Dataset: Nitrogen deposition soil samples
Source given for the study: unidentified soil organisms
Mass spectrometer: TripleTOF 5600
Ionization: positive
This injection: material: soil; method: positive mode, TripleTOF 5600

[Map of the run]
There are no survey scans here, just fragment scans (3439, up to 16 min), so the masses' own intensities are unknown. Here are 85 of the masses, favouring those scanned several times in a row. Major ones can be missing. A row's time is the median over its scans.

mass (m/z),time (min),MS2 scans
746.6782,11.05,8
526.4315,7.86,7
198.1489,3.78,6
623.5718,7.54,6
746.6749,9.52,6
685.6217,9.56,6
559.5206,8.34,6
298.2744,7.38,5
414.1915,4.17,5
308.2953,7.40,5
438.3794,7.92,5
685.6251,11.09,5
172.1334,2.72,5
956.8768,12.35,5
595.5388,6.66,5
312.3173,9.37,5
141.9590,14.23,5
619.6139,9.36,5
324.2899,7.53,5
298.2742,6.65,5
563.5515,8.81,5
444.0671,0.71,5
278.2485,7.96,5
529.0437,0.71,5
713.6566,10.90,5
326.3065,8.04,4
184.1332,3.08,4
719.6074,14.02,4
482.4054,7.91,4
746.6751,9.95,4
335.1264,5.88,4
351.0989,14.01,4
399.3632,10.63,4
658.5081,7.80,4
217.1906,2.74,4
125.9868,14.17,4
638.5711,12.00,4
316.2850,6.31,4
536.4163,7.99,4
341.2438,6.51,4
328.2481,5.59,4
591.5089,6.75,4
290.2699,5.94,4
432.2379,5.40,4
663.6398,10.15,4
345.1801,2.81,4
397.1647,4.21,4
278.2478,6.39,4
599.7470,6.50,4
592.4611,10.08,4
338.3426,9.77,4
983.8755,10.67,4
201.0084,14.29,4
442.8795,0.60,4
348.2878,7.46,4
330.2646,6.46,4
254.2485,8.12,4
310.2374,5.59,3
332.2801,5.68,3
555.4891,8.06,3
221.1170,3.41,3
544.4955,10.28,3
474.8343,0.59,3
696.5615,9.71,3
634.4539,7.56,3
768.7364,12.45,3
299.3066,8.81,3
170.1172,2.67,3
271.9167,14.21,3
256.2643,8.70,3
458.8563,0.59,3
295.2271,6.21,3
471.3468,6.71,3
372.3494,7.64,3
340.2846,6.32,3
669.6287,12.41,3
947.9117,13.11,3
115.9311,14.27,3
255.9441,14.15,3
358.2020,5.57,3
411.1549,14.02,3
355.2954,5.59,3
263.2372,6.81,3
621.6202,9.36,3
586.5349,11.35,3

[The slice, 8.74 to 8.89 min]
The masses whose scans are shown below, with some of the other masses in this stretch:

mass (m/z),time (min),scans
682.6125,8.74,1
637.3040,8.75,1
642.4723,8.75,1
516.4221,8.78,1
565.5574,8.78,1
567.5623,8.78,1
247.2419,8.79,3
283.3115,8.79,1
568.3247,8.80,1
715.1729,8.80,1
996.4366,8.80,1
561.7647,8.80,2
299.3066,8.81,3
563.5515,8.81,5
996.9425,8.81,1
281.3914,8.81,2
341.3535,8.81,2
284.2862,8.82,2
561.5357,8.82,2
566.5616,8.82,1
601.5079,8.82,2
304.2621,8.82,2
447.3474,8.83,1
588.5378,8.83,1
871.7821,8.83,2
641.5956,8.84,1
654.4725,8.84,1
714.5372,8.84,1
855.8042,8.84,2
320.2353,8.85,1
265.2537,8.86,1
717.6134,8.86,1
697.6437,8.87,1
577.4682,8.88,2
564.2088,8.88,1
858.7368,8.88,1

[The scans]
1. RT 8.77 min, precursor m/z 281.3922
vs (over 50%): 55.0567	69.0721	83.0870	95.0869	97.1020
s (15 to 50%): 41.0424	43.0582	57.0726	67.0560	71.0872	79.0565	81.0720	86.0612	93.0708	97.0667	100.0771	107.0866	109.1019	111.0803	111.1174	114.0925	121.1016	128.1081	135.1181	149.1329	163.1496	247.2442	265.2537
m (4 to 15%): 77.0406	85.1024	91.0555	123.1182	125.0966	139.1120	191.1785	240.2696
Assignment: Low-mass fragments fit 71.0872 C5H11+, 67.0560 C5H7+. No confident formula. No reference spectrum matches.

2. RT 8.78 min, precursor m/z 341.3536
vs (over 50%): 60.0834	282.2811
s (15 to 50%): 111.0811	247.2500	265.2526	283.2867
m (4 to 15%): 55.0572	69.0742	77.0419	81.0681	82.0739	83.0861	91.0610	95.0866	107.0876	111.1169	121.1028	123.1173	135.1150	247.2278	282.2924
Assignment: C21H45N2O+; most likely C21H45N2O as [M]+. No structure assigned. A better scan would help confirm this. Confidence 0.81.
Annotated peaks: m/z 282.2811 C18H36NO+ loss of C3H9N | m/z 123.1173 C9H15+ | m/z 121.1028 C9H13+ | m/z 111.1169 C8H15+ | m/z 111.0811 C7H11O+ | m/z 95.0866 C7H11+ | m/z 83.0861 C6H11+

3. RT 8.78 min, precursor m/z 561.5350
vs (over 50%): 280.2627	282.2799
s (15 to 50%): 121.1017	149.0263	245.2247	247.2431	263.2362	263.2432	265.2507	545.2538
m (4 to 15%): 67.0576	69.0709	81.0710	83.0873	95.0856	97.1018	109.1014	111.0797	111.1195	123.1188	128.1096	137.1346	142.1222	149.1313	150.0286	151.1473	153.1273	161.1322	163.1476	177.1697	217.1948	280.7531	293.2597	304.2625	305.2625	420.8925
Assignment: Low-mass fragments fit 121.1017 C9H13+, 97.1018 C7H13+, 81.0710 C6H9+, 69.0709 C5H9+. Tentative formulas, best first: C36H69N2O2+, score 0.47. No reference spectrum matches.

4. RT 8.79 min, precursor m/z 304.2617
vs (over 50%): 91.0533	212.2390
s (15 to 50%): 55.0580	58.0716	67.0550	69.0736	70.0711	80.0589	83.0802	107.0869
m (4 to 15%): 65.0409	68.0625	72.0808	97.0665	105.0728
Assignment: Low-mass fragments fit 97.0665 C6H9O+, 72.0808 C4H10N+, 67.0550 C5H7+. No confident formula. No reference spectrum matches.

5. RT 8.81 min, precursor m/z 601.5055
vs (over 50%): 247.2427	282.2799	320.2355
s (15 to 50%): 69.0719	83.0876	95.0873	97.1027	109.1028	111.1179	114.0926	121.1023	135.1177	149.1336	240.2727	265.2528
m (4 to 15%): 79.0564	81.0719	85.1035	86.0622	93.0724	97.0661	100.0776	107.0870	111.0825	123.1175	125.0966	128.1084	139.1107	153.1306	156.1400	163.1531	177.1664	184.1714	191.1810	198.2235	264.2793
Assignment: Tentative composition C36H70KN2O2+. This ion alone may not settle the call. Confidence 0.53.
Annotated peaks: m/z 282.2799 C18H36NO+ | m/z 265.2528 C18H33O+ | m/z 247.2427 C18H31+ | m/z 198.2235 C13H28N+ | m/z 191.1810 C14H23+ | m/z 184.1714 C11H22NO+ | m/z 156.1400 C9H18NO+ | m/z 149.1336 C11H17+ | m/z 139.1107 C9H15O+ | m/z 135.1177 C10H15+ | m/z 128.1084 C7H14NO+ | m/z 125.0966 C8H13O+ | m/z 123.1175 C9H15+ | m/z 121.1023 C9H13+ | m/z 114.0926 C6H12NO+ | m/z 111.1179 C8H15+ | m/z 109.1028 C8H13+ | m/z 107.0870 C8H11+ | m/z 97.1027 C7H13+ | m/z 97.0661 C6H9O+ | m/z 95.0873 C7H11+

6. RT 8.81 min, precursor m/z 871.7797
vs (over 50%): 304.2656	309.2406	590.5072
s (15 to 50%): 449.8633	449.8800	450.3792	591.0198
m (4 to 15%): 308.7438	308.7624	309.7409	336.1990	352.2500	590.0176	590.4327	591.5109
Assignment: Tentative composition C56H103O6+. A better scan would help confirm this. Some main peaks are unassigned, so the spectrum may be mixed.

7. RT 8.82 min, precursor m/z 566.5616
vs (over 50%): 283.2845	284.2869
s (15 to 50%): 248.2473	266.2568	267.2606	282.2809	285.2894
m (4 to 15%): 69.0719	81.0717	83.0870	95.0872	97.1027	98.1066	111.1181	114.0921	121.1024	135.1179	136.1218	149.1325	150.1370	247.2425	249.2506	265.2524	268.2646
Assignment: Low-mass fragments fit 135.1179 C10H15+, 121.1024 C9H13+, 111.1181 C8H15+, 97.1027 C7H13+, 95.0872 C7H11+, 83.0870 C6H11+. No confident formula. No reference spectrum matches.

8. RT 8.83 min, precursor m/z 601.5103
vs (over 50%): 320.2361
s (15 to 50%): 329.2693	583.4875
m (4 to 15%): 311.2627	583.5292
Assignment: Tentative composition C36H70KN2O2+. This ion alone may not settle the call. Confidence 0.84.

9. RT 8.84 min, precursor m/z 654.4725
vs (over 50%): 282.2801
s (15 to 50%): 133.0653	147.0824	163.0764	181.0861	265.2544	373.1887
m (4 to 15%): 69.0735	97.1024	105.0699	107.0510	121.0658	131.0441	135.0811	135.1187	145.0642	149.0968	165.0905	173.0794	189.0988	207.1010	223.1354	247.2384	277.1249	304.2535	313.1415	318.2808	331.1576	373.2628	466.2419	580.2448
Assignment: Low-mass fragments fit 135.1187 C10H15+, 97.1024 C7H13+. No confident formula. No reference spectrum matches.

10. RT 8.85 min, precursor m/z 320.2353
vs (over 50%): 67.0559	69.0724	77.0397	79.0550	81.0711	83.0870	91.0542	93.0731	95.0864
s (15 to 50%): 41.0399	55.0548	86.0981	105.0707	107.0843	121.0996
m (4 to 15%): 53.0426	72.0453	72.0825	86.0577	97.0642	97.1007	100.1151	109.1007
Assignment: Composition C18H35KNO+; not identified further. This ion alone may not settle the call. Confidence 0.93.
Annotated peaks: m/z 109.1007 C8H13+ | m/z 107.0843 C8H11+ | m/z 105.0707 C8H9+ | m/z 97.1007 C7H13+ | m/z 97.0642 C6H9O+ | m/z 95.0864 C7H11+ | m/z 91.0542 C7H7+ | m/z 86.0981 C5H12N+ | m/z 83.0870 C6H11+ | m/z 81.0711 C6H9+ | m/z 79.0550 C6H7+ | m/z 77.0397 C6H5+ | m/z 72.0825 C4H10N+ | m/z 72.0453 C3H6NO+ | m/z 67.0559 C5H7+ | m/z 55.0548 C4H7+ | m/z 41.0399 C3H5+

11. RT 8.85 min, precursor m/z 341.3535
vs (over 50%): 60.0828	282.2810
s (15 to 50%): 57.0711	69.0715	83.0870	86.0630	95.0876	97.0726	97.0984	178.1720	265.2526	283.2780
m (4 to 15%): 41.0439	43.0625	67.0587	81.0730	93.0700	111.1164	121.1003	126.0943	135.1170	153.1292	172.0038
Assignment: C21H45N2O+; most likely C21H44N2O as [M+H]+. No structure assigned.

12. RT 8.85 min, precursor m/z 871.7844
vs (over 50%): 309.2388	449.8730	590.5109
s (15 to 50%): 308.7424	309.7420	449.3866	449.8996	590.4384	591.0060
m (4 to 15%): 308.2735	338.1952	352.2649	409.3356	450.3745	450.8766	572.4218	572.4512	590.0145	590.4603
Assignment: Tentative composition C56H103O6+. A better scan would help confirm this. Some main peaks are unassigned, so the spectrum may be mixed.

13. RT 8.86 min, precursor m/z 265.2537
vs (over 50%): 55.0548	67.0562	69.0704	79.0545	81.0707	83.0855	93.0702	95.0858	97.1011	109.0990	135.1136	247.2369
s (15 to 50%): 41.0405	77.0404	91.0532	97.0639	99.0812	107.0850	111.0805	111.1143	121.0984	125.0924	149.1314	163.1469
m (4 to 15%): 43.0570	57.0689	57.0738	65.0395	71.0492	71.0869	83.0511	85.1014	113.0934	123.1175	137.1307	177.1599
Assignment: Tentative formulas, best first: C18H33O+, score 0.60. Assuming C18H33O+: peaks explained: 149.1314 C11H17+, 123.1175 C9H15+, 111.0805 C7H11O+, 107.0850 C8H11+, 99.0812 C6H11O+, 97.1011 C7H13+, 97.0639 C6H9O+, 95.0858 C7H11+, 93.0702 C7H9+, 91.0532 C7H7+, 85.1014 C6H13+, 83.0855 C6H11+, 81.0707 C6H9+, 79.0545 C6H7+, 71.0869 C5H11+, 71.0492 C4H7O+, 69.0704 C5H9+, 65.0395 C5H5+, 57.0689 C4H9+, 55.0548 C4H7+. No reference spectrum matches.

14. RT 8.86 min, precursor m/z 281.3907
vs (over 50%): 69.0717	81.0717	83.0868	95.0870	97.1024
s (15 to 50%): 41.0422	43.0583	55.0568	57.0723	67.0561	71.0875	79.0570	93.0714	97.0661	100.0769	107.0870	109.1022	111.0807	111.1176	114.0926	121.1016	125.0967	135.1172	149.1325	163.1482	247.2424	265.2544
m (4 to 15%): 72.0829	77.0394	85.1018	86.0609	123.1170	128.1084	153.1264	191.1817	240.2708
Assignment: Low-mass fragments fit 77.0394 C6H5+. No confident formula. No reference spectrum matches.

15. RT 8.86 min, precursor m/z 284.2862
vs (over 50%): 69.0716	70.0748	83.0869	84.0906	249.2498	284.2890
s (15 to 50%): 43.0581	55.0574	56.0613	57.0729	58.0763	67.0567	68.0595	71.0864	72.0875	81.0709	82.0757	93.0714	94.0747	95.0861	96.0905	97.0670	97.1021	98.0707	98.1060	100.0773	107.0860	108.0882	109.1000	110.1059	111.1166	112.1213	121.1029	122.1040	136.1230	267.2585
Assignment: Tentative composition C18H36NO+. The selected precursor is its M+2 isotope peak.

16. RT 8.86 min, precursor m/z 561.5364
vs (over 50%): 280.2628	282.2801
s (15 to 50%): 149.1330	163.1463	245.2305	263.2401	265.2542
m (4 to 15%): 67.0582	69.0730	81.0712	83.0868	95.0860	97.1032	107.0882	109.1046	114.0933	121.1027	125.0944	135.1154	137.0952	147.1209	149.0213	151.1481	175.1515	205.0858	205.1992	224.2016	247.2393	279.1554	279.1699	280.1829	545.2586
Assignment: Tentative composition C34H70N2NaO2+. This ion alone may not settle the call. Confidence 0.55.
Annotated peaks: m/z 282.2801 C18H36NO+ | m/z 265.2542 C18H33O+ | m/z 263.2401 C18H31O+ | m/z 224.2016 C14H26NO+ | m/z 151.1481 C11H19+ | m/z 149.1330 C11H17+ | m/z 125.0944 C6H14NaO+ | m/z 121.1027 C9H13+ | m/z 95.0860 C7H11+ | m/z 83.0868 C6H11+ | m/z 81.0712 C6H9+

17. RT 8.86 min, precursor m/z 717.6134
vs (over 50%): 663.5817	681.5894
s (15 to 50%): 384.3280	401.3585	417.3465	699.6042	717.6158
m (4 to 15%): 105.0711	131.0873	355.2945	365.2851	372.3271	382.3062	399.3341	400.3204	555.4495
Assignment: C44H81N2O5+; most likely C44H80N2O5 as [M+H]+. No structure assigned. Confidence 0.73.
Annotated peaks: m/z 717.6158 C44H81N2O5+ precursor | m/z 699.6042 C44H79N2O4+ loss of H2O | m/z 681.5894 C44H77N2O3+ loss of 2 H2O | m/z 663.5817 C44H75N2O2+ loss of 3 H2O | m/z 417.3465 C26H45N2O2+ | m/z 400.3204 C26H42NO2+ | m/z 384.3280 C26H42NO+ | m/z 372.3271 C25H42NO+ | m/z 365.2851 C26H37O+ | m/z 355.2945 C20H39N2O3+ | m/z 131.0873 C10H11+ | m/z 105.0711 C8H9+

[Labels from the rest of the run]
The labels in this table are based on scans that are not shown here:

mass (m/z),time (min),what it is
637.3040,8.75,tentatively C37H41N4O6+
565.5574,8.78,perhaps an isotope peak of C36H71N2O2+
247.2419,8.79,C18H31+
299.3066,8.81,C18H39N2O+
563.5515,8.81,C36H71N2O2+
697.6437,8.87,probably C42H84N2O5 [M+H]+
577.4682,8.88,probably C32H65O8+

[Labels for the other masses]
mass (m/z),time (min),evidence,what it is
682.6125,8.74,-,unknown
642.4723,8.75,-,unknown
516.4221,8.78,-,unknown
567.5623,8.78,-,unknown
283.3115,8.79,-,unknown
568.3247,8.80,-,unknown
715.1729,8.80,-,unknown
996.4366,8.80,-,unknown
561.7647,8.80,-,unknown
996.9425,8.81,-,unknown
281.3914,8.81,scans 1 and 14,unknown
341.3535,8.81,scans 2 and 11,probably C21H45N2O [M]+
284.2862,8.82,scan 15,perhaps an isotope peak of C18H36NO+
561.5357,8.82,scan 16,tentatively C34H70N2NaO2+
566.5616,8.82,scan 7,unknown
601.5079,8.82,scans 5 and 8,tentatively C36H70KN2O2+
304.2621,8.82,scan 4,unknown
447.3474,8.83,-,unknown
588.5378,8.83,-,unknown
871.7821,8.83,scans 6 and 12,tentatively C56H103O6+ (the spectrum may be mixed)
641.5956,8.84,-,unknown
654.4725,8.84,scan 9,unknown
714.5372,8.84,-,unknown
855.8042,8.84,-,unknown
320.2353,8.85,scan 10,probably C18H35KNO+
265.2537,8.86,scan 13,unknown
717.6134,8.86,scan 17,probably C44H80N2O5 [M+H]+
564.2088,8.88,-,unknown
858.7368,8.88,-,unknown